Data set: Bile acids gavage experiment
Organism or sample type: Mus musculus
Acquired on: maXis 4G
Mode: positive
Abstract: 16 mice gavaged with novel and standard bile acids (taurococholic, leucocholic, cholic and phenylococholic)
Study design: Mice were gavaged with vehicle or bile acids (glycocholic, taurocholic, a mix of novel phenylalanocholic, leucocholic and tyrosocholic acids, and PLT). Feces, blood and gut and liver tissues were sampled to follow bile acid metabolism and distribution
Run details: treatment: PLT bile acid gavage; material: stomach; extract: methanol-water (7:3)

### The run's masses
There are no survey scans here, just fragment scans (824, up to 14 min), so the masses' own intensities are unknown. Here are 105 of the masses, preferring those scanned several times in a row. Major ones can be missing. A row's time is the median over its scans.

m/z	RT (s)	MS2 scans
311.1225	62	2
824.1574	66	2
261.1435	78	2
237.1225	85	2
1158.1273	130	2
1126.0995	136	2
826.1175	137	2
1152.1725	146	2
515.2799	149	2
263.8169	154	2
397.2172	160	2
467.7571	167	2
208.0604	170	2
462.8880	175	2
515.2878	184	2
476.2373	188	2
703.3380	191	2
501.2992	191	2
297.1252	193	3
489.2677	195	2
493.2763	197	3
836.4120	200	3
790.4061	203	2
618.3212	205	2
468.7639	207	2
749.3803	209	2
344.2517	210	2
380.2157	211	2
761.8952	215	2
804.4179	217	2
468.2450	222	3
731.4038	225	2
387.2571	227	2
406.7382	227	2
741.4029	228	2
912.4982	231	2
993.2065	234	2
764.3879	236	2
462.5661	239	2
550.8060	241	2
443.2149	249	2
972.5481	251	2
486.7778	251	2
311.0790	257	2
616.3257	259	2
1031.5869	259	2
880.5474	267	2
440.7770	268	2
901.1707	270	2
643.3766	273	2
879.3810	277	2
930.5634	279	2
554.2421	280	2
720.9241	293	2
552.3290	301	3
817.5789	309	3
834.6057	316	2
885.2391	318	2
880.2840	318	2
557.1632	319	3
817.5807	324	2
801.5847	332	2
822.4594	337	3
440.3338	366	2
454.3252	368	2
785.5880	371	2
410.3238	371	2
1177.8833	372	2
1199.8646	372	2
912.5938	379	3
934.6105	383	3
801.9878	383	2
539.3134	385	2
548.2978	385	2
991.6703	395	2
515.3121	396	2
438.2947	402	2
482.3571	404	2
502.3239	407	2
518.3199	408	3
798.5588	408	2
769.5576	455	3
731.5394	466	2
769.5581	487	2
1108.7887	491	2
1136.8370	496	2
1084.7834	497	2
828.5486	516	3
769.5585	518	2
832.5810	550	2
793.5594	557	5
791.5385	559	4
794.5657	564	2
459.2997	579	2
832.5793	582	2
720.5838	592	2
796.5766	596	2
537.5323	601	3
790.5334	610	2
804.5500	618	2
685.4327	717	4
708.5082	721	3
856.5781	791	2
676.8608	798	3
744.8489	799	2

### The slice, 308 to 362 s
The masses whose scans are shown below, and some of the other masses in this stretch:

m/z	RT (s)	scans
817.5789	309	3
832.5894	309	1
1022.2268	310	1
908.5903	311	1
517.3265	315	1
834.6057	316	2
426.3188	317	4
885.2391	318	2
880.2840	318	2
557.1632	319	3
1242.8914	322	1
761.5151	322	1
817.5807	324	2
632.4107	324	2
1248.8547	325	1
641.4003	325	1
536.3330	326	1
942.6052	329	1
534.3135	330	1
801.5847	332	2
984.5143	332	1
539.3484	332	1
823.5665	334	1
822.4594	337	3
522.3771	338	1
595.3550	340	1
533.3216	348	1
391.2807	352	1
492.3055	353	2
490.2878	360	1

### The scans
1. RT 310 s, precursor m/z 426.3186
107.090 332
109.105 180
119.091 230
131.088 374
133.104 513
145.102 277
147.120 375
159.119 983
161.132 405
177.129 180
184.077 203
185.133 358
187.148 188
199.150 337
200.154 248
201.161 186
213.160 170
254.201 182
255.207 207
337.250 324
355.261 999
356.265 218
The ion is C24H44NO5+. This scan alone may not settle the call. Much of the strong signal is not assigned to this ion.

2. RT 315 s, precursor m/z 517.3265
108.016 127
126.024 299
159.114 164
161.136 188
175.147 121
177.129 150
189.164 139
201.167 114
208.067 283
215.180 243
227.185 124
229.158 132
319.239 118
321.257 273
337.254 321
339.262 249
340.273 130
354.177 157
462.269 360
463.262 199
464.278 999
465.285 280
Best ion formula, uncertain: C26H49N2O6S+.

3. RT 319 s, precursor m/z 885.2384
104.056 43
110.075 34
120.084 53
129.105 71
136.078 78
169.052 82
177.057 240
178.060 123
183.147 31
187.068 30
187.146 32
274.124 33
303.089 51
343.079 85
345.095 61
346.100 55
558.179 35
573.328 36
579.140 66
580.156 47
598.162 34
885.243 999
The ion is C40H46NaO21+. This scan alone may not settle the call.

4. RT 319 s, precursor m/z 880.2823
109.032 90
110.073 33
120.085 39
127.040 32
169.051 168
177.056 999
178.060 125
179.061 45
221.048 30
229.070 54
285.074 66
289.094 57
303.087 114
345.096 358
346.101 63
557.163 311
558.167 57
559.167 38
Best ion formula, uncertain: C40H50NO21+. This scan alone may not settle the call.

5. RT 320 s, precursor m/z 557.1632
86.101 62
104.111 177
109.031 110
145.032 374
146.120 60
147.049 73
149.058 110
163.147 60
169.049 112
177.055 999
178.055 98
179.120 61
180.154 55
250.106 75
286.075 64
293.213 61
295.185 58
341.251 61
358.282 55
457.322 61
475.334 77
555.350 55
Likely formula C28H30O13 ([M+H-H2O]+, ion C28H29O12+). This scan alone may not settle the call. Estimated probability 0.73.
Peaks:
  177.055: C10H9O3+
  169.049: C8H9O4+

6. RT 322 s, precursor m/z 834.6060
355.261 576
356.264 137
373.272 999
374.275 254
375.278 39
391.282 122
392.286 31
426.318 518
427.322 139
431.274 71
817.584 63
The ion is C48H84NO10+.

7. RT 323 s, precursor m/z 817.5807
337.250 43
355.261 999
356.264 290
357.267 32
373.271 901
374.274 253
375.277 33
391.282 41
The ion is C48H81O10+. This scan alone may not settle the call.

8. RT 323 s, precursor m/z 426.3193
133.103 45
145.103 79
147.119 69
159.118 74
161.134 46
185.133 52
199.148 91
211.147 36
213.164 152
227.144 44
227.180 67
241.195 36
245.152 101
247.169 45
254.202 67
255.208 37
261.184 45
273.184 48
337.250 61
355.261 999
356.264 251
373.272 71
The ion is C24H44NO5+. This scan alone may not settle the call.

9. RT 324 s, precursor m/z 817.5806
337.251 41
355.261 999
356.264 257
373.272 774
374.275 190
The ion is C48H81O10+. This scan alone may not settle the call.

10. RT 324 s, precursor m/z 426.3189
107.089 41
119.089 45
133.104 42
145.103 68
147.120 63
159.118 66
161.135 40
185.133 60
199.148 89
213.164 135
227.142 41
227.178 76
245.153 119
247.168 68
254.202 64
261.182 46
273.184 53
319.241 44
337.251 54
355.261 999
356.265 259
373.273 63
The ion is C24H44NO5+. This scan alone may not settle the call.

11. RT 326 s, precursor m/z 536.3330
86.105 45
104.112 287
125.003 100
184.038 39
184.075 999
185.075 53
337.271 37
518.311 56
The ion is C26H51NO8P+. This scan alone may not settle the call.

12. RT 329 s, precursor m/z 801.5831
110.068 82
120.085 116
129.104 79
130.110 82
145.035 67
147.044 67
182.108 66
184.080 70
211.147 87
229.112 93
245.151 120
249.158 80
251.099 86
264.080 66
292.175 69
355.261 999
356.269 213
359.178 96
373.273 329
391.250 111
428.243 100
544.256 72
Best ion formula, uncertain: C48H81O9+. This scan alone may not settle the call.

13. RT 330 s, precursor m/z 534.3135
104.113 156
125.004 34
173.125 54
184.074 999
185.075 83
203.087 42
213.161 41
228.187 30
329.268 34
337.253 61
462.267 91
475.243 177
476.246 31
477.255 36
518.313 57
Best ion formula, uncertain: C26H49NO8P+. This scan alone may not settle the call. Estimated probability 0.85.
Peaks:
  337.253: C24H33O+
  184.074: C5H15NO4P+

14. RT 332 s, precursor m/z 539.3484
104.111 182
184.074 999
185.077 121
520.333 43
A weak lead: LPC 18:1;O or its isomer PC O-18:1;O, C26H52NO8P, [M+H]+. The selected precursor is its M+1 isotope peak. Estimated probability 0.50.

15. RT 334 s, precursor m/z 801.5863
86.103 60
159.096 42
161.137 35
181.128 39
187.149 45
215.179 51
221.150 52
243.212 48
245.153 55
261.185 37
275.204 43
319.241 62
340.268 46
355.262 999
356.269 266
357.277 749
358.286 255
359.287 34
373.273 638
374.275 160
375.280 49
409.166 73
Best ion formula, uncertain: C48H81O9+. This scan alone may not settle the call. Estimated probability 0.80.
Peaks:
  409.166: C24H25O6+
  373.273: C24H37O3+
  358.286: C24H38O2+•
  357.277: C24H37O2+
  355.262: C24H35O2+
  319.241: C24H31+
  245.153: C16H21O2+
  243.212: C18H27+
  187.149: C14H19+
Structure candidates for C48H80O9 [M+H]+, most likely first:
  CC(CCC(=O)O)C1CCC(C)C2C(O)CC3CC(OC(=O)CCC(C)C4CCC5C6C(O)CC7CC(O)CCC7(C)C6CC(O)C45C)CCC3(C)C2CC(O)C1: 0.13
  other: 0.87

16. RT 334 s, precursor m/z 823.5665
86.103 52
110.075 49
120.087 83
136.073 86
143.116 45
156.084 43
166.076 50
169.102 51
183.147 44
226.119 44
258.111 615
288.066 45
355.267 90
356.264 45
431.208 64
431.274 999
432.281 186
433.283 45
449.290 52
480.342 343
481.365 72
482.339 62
Best ion formula, uncertain: C48H80NaO9+. Another ion of the same compound would help confirm this. Estimated probability 0.80.
Peaks:
  481.365: C30H50NaO3+
  431.274: C33H35+
  431.208: C24H31O7+
  258.111: C12H18O6+•
  169.102: C13H13+

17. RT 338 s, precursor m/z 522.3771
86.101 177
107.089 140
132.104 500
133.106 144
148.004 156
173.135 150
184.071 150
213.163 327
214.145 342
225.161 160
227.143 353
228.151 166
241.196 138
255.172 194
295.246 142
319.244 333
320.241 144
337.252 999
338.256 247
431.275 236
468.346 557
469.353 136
The ion is C30H52NO6+. This scan alone may not settle the call. Much of the strong signal is not assigned to this ion.

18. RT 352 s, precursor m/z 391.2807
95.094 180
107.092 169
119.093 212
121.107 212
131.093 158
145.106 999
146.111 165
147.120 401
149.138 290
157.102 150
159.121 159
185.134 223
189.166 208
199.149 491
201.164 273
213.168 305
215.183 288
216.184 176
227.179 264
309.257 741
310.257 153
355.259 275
Likely formula C24H38O4 ([M+H]+, ion C24H39O4+). Much of the strong signal is not assigned to this ion.

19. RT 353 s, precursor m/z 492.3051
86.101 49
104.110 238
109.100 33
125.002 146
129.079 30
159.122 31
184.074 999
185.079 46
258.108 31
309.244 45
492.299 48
Likely formula C24H46NO7P ([M+H]+, ion C24H47NO7P+). Estimated probability 0.81. Likely class: Glycerophospholipids. This scan alone may not settle the call.
Peaks:
  309.244: C19H33O3+
  184.074: C5H15NO4P+

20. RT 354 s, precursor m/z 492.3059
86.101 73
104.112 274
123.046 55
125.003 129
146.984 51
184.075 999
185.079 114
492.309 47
Probably LPC 16:2, C24H46NO7P, as [M+H]+. This scan alone may not settle the call. Estimated probability 0.71.
Peaks:
  492.309: precursor
  184.075: C12H10NO+
  146.984: C4H4O4P+

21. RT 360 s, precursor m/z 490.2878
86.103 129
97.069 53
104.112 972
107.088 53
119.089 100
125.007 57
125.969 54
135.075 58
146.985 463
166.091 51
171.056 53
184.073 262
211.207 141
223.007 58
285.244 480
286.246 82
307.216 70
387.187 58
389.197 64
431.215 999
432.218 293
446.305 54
The ion is C22H46NNaO7P+. This scan alone may not settle the call.

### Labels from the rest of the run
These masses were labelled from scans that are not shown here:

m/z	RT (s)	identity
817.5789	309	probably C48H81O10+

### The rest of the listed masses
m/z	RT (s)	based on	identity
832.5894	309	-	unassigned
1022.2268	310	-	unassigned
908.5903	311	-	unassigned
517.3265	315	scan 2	tentatively C26H49N2O6S+
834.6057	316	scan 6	probably C48H84NO10+
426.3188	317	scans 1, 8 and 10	probably C24H44NO5+ (the spectrum may be mixed)
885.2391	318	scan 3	probably C40H46NaO21+
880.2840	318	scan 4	tentatively C40H50NO21+
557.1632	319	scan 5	probably C28H30O13 [M+H-H2O]+
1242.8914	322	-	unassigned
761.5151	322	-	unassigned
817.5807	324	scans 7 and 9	probably C48H81O10+
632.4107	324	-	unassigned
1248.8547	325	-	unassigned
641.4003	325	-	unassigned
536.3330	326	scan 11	probably C26H51NO8P+
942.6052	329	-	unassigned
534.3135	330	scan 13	tentatively C26H49NO8P+
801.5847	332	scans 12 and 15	tentatively C48H81O9+
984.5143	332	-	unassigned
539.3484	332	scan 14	perhaps an isotope peak of C26H53NO8P+
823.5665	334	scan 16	tentatively C48H80NaO9+
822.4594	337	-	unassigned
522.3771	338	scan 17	probably C30H52NO6+ (the spectrum may be mixed)
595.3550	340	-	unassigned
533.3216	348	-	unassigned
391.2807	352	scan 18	probably C24H38O4 [M+H]+ (the spectrum may be mixed)
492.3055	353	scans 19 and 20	likely LPC 16:2, C24H46NO7P [M+H]+
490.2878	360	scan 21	probably C22H46NNaO7P+